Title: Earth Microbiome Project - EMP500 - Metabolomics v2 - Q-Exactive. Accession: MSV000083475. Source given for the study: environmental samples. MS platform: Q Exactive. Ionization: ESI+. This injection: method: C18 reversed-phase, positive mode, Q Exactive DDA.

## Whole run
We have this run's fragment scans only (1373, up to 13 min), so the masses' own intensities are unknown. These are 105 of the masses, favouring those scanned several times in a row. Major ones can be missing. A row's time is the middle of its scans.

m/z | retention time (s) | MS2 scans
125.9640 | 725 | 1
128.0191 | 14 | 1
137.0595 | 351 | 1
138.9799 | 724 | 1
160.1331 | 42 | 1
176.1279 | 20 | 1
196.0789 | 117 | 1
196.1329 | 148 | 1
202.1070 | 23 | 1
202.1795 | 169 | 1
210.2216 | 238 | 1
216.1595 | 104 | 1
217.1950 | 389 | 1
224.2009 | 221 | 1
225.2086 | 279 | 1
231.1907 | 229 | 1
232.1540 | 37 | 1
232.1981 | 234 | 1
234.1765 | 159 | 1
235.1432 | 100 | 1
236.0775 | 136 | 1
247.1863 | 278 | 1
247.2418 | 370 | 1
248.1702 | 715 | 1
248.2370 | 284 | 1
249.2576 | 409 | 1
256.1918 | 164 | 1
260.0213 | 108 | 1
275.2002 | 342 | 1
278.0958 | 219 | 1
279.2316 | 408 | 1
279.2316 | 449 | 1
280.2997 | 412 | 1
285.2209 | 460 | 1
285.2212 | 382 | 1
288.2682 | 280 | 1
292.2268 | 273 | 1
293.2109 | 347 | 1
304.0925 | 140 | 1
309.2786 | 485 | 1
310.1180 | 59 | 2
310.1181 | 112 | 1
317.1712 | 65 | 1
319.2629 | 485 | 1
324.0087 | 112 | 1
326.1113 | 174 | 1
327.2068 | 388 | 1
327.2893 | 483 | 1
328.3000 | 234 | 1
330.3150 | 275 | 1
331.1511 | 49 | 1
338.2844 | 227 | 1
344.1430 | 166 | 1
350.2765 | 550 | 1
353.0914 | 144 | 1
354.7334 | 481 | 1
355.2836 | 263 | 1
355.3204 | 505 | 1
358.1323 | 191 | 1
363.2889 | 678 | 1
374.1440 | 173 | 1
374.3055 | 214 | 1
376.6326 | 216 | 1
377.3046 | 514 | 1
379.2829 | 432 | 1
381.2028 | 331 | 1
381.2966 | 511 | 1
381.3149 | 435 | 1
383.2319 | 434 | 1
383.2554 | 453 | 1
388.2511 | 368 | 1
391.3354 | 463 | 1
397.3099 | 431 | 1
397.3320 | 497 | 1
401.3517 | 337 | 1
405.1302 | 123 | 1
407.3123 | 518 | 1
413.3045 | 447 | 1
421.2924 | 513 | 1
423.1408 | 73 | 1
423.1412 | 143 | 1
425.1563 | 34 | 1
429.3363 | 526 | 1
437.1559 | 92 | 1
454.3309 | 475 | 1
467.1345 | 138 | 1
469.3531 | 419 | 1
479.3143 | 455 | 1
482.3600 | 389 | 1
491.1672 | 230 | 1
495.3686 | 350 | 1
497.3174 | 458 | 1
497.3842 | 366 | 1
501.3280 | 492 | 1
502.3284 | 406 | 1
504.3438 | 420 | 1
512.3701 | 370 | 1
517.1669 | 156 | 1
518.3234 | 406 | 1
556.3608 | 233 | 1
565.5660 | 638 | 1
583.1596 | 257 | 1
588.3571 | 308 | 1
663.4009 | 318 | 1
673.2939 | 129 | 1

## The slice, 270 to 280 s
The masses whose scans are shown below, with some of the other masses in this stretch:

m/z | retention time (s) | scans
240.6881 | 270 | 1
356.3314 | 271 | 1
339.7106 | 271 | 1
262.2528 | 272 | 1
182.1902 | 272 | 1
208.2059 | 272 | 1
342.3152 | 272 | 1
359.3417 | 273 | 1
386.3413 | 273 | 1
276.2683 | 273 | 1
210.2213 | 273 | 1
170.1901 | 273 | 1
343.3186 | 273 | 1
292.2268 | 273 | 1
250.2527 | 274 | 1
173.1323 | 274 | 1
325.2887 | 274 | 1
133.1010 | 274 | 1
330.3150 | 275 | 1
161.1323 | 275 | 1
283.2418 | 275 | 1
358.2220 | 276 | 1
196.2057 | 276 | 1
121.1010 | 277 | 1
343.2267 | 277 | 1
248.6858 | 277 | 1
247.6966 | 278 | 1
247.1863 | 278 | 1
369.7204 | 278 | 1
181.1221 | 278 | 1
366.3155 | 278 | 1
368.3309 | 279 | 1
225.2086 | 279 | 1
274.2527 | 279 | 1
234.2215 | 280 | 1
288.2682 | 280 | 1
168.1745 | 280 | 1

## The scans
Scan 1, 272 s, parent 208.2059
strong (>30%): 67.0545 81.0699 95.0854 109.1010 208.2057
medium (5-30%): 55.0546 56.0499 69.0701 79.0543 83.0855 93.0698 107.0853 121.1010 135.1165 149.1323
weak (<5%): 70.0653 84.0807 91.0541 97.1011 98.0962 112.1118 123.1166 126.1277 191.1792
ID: C14H26N+; most likely C14H25N as [M+H]+. No structure assigned.
Peak assignments:
- 208.2057 C14H26N+ precursor
- 191.1792 C14H23+ loss of NH3
- 149.1323 C11H17+ loss of C3H9N
- 135.1165 C10H15+ loss of C4H11N
- 123.1166 C9H15+ loss of C5H11N
- 112.1118 C7H14N+ loss of C7H12
- 109.1010 C8H13+ loss of C6H13N
- 107.0853 C8H11+ loss of C6H15N
- 98.0962 C6H12N+ loss of C8H14
- 95.0854 C7H11+ loss of C7H15N
- 93.0698 C7H9+ loss of C7H17N
- 91.0541 C7H7+
- 84.0807 C5H10N+ loss of C9H16
- 83.0855 C6H11+ loss of C8H15N
- 81.0699 C6H9+ loss of C8H17N
- 79.0543 C6H7+ loss of C8H19N
- 70.0653 C4H8N+ loss of C10H18
- 69.0701 C5H9+ loss of C9H17N
- 67.0545 C5H7+ loss of C9H19N
- 56.0499 C3H6N+ loss of C11H20
- 55.0546 C4H7+ loss of C10H19N

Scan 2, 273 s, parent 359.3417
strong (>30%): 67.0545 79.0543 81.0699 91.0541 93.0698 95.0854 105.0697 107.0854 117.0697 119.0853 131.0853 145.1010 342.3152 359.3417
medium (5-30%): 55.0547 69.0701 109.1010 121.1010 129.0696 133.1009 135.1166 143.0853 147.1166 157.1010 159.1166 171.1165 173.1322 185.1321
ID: C24H43N2+; most likely C24H42N2 as [M+H]+. No structure assigned.
Peak assignments:
- 359.3417 C24H43N2+ precursor
- 342.3152 C24H40N+ loss of NH3
- 185.1321 C14H17+
- 173.1322 C13H17+ loss of C11H26N2
- 171.1165 C13H15+
- 159.1166 C12H15+
- 157.1010 C12H13+
- 147.1166 C11H15+
- 145.1010 C11H13+
- 143.0853 C11H11+
- 135.1166 C10H15+
- 133.1009 C10H13+
- 131.0853 C10H11+
- 129.0696 C10H9+
- 119.0853 C9H11+
- 117.0697 C9H9+
- 109.1010 C8H13+
- 107.0854 C8H11+
- 105.0697 C8H9+
- 95.0854 C7H11+
- 93.0698 C7H9+
- 91.0541 C7H7+
- 81.0699 C6H9+
- 79.0543 C6H7+
- 69.0701 C5H9+
- 67.0545 C5H7+
- 55.0547 C4H7+

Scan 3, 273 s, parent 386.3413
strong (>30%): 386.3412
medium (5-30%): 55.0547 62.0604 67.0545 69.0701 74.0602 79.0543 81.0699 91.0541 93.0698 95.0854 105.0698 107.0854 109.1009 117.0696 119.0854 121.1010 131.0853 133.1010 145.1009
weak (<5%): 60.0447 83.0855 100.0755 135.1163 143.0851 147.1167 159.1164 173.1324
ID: Composition C26H44NO+; not identified further.
Peak assignments:
- 386.3412 C26H44NO+ precursor
- 173.1324 C13H17+
- 159.1164 C12H15+
- 147.1167 C11H15+
- 145.1009 C11H13+
- 143.0851 C11H11+
- 135.1163 C10H15+
- 133.1010 C10H13+
- 131.0853 C10H11+
- 119.0854 C9H11+
- 117.0696 C9H9+
- 109.1009 C8H13+
- 107.0854 C8H11+
- 105.0698 C8H9+
- 100.0755 C5H10NO+
- 95.0854 C7H11+
- 93.0698 C7H9+
- 91.0541 C7H7+
- 83.0855 C6H11+
- 81.0699 C6H9+
- 79.0543 C6H7+
- 74.0602 C3H8NO+
- 69.0701 C5H9+
- 67.0545 C5H7+
- 62.0604 C2H8NO+
- 60.0447 C2H6NO+
- 55.0547 C4H7+

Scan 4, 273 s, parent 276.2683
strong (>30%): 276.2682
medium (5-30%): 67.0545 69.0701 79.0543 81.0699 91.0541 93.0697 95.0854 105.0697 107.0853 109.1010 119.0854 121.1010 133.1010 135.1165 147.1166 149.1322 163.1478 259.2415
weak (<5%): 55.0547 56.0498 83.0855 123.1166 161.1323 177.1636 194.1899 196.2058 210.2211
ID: Composition C19H34N+; not identified further.
Peak assignments:
- 276.2682 C19H34N+ precursor
- 259.2415 C19H31+ loss of NH3
- 210.2211 C14H28N+ loss of C5H6
- 196.2058 C13H26N+ loss of C6H8
- 194.1899 C13H24N+ loss of C6H10
- 177.1636 C13H21+ loss of C6H13N
- 163.1478 C12H19+ loss of C7H15N
- 161.1323 C12H17+ loss of C7H17N
- 149.1322 C11H17+ loss of C8H17N
- 147.1166 C11H15+ loss of C8H19N
- 135.1165 C10H15+ loss of C9H19N
- 133.1010 C10H13+ loss of C9H21N
- 123.1166 C9H15+ loss of C10H19N
- 119.0854 C9H11+ loss of C10H23N
- 109.1010 C8H13+ loss of C11H21N
- 107.0853 C8H11+ loss of C11H23N
- 105.0697 C8H9+ loss of C11H25N
- 95.0854 C7H11+ loss of C12H23N
- 93.0697 C7H9+ loss of C12H25N
- 91.0541 C7H7+ loss of C12H27N
- 83.0855 C6H11+ loss of C13H23N
- 81.0699 C6H9+ loss of C13H25N
- 79.0543 C6H7+ loss of C13H27N
- 69.0701 C5H9+
- 67.0545 C5H7+
- 56.0498 C3H6N+
- 55.0547 C4H7+

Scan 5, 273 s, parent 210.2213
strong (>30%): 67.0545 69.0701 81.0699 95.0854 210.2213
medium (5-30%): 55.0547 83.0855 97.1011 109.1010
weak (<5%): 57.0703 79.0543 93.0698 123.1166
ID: Composition C14H28N+; not identified further.
Peak assignments:
- 210.2213 C14H28N+ precursor
- 123.1166 C9H15+ loss of C5H13N
- 109.1010 C8H13+ loss of C6H15N
- 97.1011 C7H13+ loss of C7H15N
- 95.0854 C7H11+ loss of C7H17N
- 93.0698 C7H9+
- 83.0855 C6H11+ loss of C8H17N
- 81.0699 C6H9+ loss of C8H19N
- 79.0543 C6H7+
- 69.0701 C5H9+ loss of C9H19N
- 67.0545 C5H7+ loss of C9H21N
- 55.0547 C4H7+ loss of C10H21N

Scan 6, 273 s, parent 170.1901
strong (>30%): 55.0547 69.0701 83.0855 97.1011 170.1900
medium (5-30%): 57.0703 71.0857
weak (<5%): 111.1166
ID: Composition C11H24N+; not identified further. Class: Organonitrogen compounds.
Peak assignments:
- 170.1900 C11H24N+ precursor
- 97.1011 C7H13+ loss of C4H11N
- 83.0855 C6H11+ loss of C5H13N
- 71.0857 C5H11+ loss of C6H13N
- 69.0701 C5H9+ loss of C6H15N
- 57.0703 C4H9+ loss of C7H15N
- 55.0547 C4H7+ loss of C7H17N

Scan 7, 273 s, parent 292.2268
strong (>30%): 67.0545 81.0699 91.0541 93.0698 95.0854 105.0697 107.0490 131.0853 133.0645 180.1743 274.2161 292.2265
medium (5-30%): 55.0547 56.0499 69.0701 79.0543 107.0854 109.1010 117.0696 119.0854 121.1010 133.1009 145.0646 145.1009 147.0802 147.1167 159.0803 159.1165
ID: Composition C18H30NO2+; not identified further.
Peak assignments:
- 292.2265 C18H30NO2+ precursor
- 274.2161 C18H28NO+ loss of H2O
- 180.1743 C12H22N+ loss of C6H8O2
- 159.1165 C12H15+ loss of C6H15NO2
- 159.0803 C11H11O+
- 147.1167 C11H15+ loss of C7H15NO2
- 147.0802 C10H11O+ loss of C8H19NO
- 145.1009 C11H13+ loss of C7H17NO2
- 145.0646 C10H9O+
- 133.1009 C10H13+ loss of C8H17NO2
- 133.0645 C9H9O+ loss of C9H21NO
- 131.0853 C10H11+ loss of C8H19NO2
- 119.0854 C9H11+ loss of C9H19NO2
- 117.0696 C9H9+ loss of C9H21NO2
- 109.1010 C8H13+ loss of C10H17NO2
- 107.0854 C8H11+ loss of C10H19NO2
- 107.0490 C7H7O+ loss of C11H23NO
- 105.0697 C8H9+ loss of C10H21NO2
- 95.0854 C7H11+ loss of C11H19NO2
- 93.0698 C7H9+ loss of C11H21NO2
- 91.0541 C7H7+
- 81.0699 C6H9+
- 79.0543 C6H7+
- 69.0701 C5H9+
- 67.0545 C5H7+
- 56.0499 C3H6N+
- 55.0547 C4H7+

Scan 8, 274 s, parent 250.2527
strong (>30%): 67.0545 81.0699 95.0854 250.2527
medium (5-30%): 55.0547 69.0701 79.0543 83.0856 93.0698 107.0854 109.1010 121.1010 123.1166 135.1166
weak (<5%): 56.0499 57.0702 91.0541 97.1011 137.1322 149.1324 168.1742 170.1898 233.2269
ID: Composition C17H32N+; not identified further.
Peak assignments:
- 250.2527 C17H32N+ precursor
- 149.1324 C11H17+ loss of C6H15N
- 137.1322 C10H17+ loss of C7H15N
- 135.1166 C10H15+ loss of C7H17N
- 123.1166 C9H15+ loss of C8H17N
- 109.1010 C8H13+ loss of C9H19N
- 107.0854 C8H11+ loss of C9H21N
- 97.1011 C7H13+ loss of C10H19N
- 95.0854 C7H11+ loss of C10H21N
- 93.0698 C7H9+ loss of C10H23N
- 91.0541 C7H7+
- 83.0856 C6H11+ loss of C11H21N
- 81.0699 C6H9+ loss of C11H23N
- 79.0543 C6H7+ loss of C11H25N
- 69.0701 C5H9+ loss of C12H23N
- 67.0545 C5H7+ loss of C12H25N
- 55.0547 C4H7+ loss of C13H25N

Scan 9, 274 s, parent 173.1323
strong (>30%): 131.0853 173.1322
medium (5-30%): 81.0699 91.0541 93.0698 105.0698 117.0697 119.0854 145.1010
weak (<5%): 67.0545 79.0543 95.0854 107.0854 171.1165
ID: Composition C13H17+; not identified further.
Peak assignments:
- 173.1322 C13H17+ precursor
- 145.1010 C11H13+ loss of C2H4
- 131.0853 C10H11+ loss of C3H6
- 119.0854 C9H11+ loss of C4H6
- 117.0697 C9H9+ loss of C4H8
- 107.0854 C8H11+ loss of C5H6
- 105.0698 C8H9+ loss of C5H8
- 95.0854 C7H11+ loss of C6H6
- 93.0698 C7H9+ loss of C6H8
- 91.0541 C7H7+ loss of C6H10
- 81.0699 C6H9+ loss of C7H8
- 79.0543 C6H7+ loss of C7H10
- 67.0545 C5H7+ loss of C8H10

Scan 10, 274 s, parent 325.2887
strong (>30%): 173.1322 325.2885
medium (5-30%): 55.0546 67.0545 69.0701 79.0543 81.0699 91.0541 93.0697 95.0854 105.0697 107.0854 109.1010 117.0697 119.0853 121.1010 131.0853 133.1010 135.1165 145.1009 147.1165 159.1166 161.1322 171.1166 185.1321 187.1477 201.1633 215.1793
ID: Composition C24H37+; not identified further.
Peak assignments:
- 325.2885 C24H37+ precursor
- 215.1793 C16H23+ loss of C8H14
- 201.1633 C15H21+ loss of C9H16
- 187.1477 C14H19+ loss of C10H18
- 185.1321 C14H17+ loss of C10H20
- 173.1322 C13H17+ loss of C11H20
- 171.1166 C13H15+ loss of C11H22
- 161.1322 C12H17+ loss of C12H20
- 159.1166 C12H15+ loss of C12H22
- 147.1165 C11H15+ loss of C13H22
- 145.1009 C11H13+ loss of C13H24
- 135.1165 C10H15+ loss of C14H22
- 133.1010 C10H13+ loss of C14H24
- 131.0853 C10H11+ loss of C14H26
- 119.0853 C9H11+
- 117.0697 C9H9+
- 109.1010 C8H13+
- 107.0854 C8H11+
- 105.0697 C8H9+
- 95.0854 C7H11+
- 93.0697 C7H9+
- 91.0541 C7H7+
- 81.0699 C6H9+
- 79.0543 C6H7+
- 69.0701 C5H9+
- 67.0545 C5H7+
- 55.0546 C4H7+

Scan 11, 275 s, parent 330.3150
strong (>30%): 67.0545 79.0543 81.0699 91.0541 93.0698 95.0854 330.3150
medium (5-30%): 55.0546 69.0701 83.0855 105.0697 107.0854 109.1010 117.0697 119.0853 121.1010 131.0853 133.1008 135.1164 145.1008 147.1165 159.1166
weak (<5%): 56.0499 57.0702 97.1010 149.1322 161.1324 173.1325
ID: Ion formula probably C23H40N+.
Peak assignments:
- 330.3150 C23H40N+ precursor
- 173.1325 C13H17+ loss of C10H23N
- 161.1324 C12H17+ loss of C11H23N
- 159.1166 C12H15+ loss of C11H25N
- 149.1322 C11H17+ loss of C12H23N
- 147.1165 C11H15+ loss of C12H25N
- 145.1008 C11H13+ loss of C12H27N
- 135.1164 C10H15+ loss of C13H25N
- 133.1008 C10H13+ loss of C13H27N
- 131.0853 C10H11+ loss of C13H29N
- 119.0853 C9H11+
- 117.0697 C9H9+
- 109.1010 C8H13+
- 107.0854 C8H11+
- 105.0697 C8H9+
- 97.1010 C7H13+
- 95.0854 C7H11+
- 93.0698 C7H9+
- 91.0541 C7H7+
- 83.0855 C6H11+
- 81.0699 C6H9+
- 79.0543 C6H7+
- 69.0701 C5H9+
- 67.0545 C5H7+
- 57.0702 C4H9+
- 56.0499 C3H6N+
- 55.0546 C4H7+

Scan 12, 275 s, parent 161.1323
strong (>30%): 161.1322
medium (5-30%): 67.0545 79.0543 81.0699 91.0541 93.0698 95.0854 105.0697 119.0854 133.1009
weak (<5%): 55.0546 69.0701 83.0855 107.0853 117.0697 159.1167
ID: Composition C12H17+; not identified further.
Peak assignments:
- 161.1322 C12H17+ precursor
- 133.1009 C10H13+ loss of C2H4
- 119.0854 C9H11+ loss of C3H6
- 107.0853 C8H11+ loss of C4H6
- 105.0697 C8H9+ loss of C4H8
- 95.0854 C7H11+ loss of C5H6
- 93.0698 C7H9+ loss of C5H8
- 91.0541 C7H7+ loss of C5H10
- 81.0699 C6H9+ loss of C6H8
- 79.0543 C6H7+ loss of C6H10
- 69.0701 C5H9+ loss of C7H8
- 67.0545 C5H7+ loss of C7H10

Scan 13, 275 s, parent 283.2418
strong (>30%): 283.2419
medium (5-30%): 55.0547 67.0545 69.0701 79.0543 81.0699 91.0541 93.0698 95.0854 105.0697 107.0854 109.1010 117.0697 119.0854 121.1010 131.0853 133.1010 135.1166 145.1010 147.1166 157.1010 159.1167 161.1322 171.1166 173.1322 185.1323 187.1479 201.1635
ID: Composition C21H31+; not identified further.
Candidates for C21H34O2 [M+H-2H2O]+, with the chance of each:
- C=CC1CCC2C3C(O)CC4CC(O)CCC4(C)C3CCC12C: 0.08
- C=CC1CCC2C3CCC4CC(O)CCC4(C)C3CC(O)C12C: 0.08
- something else: 0.84
Peak assignments:
- 283.2419 C21H31+ precursor
- 201.1635 C15H21+ loss of C6H10
- 187.1479 C14H19+ loss of C7H12
- 185.1323 C14H17+ loss of C7H14
- 173.1322 C13H17+ loss of C8H14
- 171.1166 C13H15+ loss of C8H16
- 161.1322 C12H17+ loss of C9H14
- 159.1167 C12H15+ loss of C9H16
- 157.1010 C12H13+ loss of C9H18
- 147.1166 C11H15+ loss of C10H16
- 145.1010 C11H13+ loss of C10H18
- 135.1166 C10H15+ loss of C11H16
- 133.1010 C10H13+ loss of C11H18
- 131.0853 C10H11+ loss of C11H20
- 119.0854 C9H11+ loss of C12H20
- 117.0697 C9H9+ loss of C12H22
- 109.1010 C8H13+ loss of C13H18
- 107.0854 C8H11+ loss of C13H20
- 105.0697 C8H9+ loss of C13H22
- 95.0854 C7H11+ loss of C14H20
- 93.0698 C7H9+ loss of C14H22
- 91.0541 C7H7+ loss of C14H24
- 81.0699 C6H9+
- 79.0543 C6H7+
- 69.0701 C5H9+
- 67.0545 C5H7+
- 55.0547 C4H7+

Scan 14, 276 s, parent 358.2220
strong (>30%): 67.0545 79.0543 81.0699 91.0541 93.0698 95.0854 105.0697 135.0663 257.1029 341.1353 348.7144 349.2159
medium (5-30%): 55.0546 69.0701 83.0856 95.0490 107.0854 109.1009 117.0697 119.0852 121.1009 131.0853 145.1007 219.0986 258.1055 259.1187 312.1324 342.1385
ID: Ion formula probably C18H32NO6+.
Peak assignments:
- 145.1007 C11H13+
- 131.0853 C10H11+
- 119.0852 C9H11+
- 117.0697 C9H9+
- 109.1009 C8H13+
- 107.0854 C8H11+
- 105.0697 C8H9+
- 95.0854 C7H11+
- 95.0490 C6H7O+
- 93.0698 C7H9+
- 91.0541 C7H7+
- 83.0856 C6H11+
- 81.0699 C6H9+
- 79.0543 C6H7+
- 69.0701 C5H9+
- 67.0545 C5H7+
- 55.0546 C4H7+

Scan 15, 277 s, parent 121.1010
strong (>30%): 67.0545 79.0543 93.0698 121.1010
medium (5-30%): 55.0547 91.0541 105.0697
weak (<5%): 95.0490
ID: Composition C9H13+; not identified further.
Peak assignments:
- 105.0697 C8H9+ loss of CH4
- 93.0698 C7H9+ loss of C2H4
- 91.0541 C7H7+ loss of C2H6
- 79.0543 C6H7+ loss of C3H6
- 67.0545 C5H7+ loss of C4H6
- 55.0547 C4H7+ loss of C5H6

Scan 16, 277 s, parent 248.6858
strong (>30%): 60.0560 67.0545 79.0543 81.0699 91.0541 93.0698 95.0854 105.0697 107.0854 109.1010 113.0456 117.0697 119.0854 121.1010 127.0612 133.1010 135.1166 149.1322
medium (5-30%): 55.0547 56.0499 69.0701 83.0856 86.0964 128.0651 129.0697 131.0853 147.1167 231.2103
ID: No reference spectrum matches. No confident formula.

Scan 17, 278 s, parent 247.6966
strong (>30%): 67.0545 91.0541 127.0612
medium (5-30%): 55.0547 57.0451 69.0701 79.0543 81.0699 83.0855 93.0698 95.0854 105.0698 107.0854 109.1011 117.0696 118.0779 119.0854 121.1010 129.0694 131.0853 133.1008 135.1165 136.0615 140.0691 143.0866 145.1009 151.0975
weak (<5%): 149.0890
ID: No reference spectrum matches. No confident formula.

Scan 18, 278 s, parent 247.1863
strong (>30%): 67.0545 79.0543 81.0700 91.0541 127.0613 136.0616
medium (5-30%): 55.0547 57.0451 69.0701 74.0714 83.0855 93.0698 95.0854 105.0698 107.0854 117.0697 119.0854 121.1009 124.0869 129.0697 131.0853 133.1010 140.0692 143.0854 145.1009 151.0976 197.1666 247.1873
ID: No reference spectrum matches. No confident formula. Fragments with one fitting formula: 74.0714 C2H8N3+.

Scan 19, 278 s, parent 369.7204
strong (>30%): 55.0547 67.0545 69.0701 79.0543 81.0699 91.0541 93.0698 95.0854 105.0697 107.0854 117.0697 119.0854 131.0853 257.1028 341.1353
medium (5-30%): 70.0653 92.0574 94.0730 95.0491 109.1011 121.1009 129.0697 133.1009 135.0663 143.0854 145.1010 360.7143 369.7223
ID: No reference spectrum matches. No confident formula. Fragments with one fitting formula: 145.1010 C11H13+, 143.0854 C11H11+, 135.0663 C6H7N4+, 133.1009 C10H13+, 131.0853 C10H11+, 129.0697 C10H9+, 119.0854 C9H11+, 117.0697 C9H9+, 109.1011 C8H13+, 107.0854 C8H11+, 105.0697 C8H9+, 95.0854 C7H11+, 95.0491 C6H7O+, 93.0698 C7H9+, 91.0541 C7H7+, 81.0699 C6H9+, 79.0543 C6H7+, 70.0653 C4H8N+, 69.0701 C5H9+, 67.0545 C5H7+. Possible markers: 91.0541 (benzyl or tropylium), 70.0653 (proline immonium).

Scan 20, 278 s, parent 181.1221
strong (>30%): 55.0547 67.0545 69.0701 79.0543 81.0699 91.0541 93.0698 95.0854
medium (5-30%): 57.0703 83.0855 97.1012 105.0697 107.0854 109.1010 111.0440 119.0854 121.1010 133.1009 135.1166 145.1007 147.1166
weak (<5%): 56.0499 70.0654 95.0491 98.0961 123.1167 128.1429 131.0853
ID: Composition C11H17O2+; not identified further.
Peak assignments:
- 145.1007 C11H13+ loss of 2 H2O
- 135.1166 C10H15+ loss of CH2O2
- 133.1009 C10H13+ loss of CH4O2
- 131.0853 C10H11+
- 123.1167 C9H15+ loss of C2H2O2
- 119.0854 C9H11+ loss of C2H6O2
- 111.0440 C6H7O2+ loss of C5H10
- 109.1010 C8H13+ loss of C3H4O2
- 107.0854 C8H11+ loss of C3H6O2
- 105.0697 C8H9+ loss of C3H8O2
- 97.1012 C7H13+ loss of C4H4O2
- 95.0854 C7H11+ loss of C4H6O2
- 95.0491 C6H7O+ loss of C5H10O
- 93.0698 C7H9+ loss of C4H8O2
- 91.0541 C7H7+ loss of C4H10O2
- 83.0855 C6H11+ loss of C5H6O2
- 81.0699 C6H9+ loss of C5H8O2
- 79.0543 C6H7+ loss of C5H10O2
- 69.0701 C5H9+ loss of C6H8O2
- 67.0545 C5H7+ loss of C6H10O2
- 57.0703 C4H9+ loss of C7H8O2
- 55.0547 C4H7+ loss of C7H10O2

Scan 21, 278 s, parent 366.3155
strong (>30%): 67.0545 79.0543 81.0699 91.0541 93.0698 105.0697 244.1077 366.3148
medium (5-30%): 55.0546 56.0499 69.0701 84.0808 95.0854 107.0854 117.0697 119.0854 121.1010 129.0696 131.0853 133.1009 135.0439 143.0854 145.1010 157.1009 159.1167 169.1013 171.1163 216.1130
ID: Ion formula probably C26H40N+. Another ion of the same compound would help confirm this.
Peak assignments:
- 366.3148 C26H40N+ precursor
- 171.1163 C13H15+ loss of C13H25N
- 169.1013 C13H13+ loss of C13H27N
- 159.1167 C12H15+
- 157.1009 C12H13+
- 145.1010 C11H13+
- 143.0854 C11H11+
- 133.1009 C10H13+
- 131.0853 C10H11+
- 129.0696 C10H9+
- 119.0854 C9H11+
- 117.0697 C9H9+
- 107.0854 C8H11+
- 105.0697 C8H9+
- 95.0854 C7H11+
- 93.0698 C7H9+
- 91.0541 C7H7+
- 84.0808 C5H10N+
- 81.0699 C6H9+
- 79.0543 C6H7+
- 69.0701 C5H9+
- 67.0545 C5H7+
- 56.0499 C3H6N+
- 55.0546 C4H7+

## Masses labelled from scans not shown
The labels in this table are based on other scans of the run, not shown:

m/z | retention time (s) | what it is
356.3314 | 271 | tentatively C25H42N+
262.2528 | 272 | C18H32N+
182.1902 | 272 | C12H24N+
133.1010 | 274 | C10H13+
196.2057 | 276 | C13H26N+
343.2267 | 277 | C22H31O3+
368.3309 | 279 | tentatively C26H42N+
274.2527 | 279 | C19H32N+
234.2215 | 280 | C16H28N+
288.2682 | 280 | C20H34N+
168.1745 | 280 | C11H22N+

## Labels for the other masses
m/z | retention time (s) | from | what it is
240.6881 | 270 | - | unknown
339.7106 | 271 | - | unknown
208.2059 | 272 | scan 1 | probably C14H25N [M+H]+
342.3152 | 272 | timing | probably [M+H-NH3]+ of the molecule that gives 359.3417 (C24H42N2)
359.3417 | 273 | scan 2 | probably C24H42N2 [M+H]+
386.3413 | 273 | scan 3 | C26H44NO+
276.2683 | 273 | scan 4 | C19H34N+
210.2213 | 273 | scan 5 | C14H28N+
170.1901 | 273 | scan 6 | C11H24N+
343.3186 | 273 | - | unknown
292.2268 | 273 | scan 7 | C18H30NO2+
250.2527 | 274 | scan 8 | C17H32N+
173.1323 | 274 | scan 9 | C13H17+
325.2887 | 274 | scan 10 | C24H37+
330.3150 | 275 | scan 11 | tentatively C23H40N+
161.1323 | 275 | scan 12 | C12H17+
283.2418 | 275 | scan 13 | C21H31+
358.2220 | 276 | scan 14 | tentatively C18H32NO6+
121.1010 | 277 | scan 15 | C9H13+
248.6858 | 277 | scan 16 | unknown
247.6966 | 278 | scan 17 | unknown
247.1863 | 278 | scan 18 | unknown
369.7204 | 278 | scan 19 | unknown
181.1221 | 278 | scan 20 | C11H17O2+
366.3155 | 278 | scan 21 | tentatively C26H40N+
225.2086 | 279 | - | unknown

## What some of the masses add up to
- At 273 s, 2 masses probably come from one molecule, C24H42N2: 359.3417 [M+H]+ and 342.3152 [M+H-NH3]+.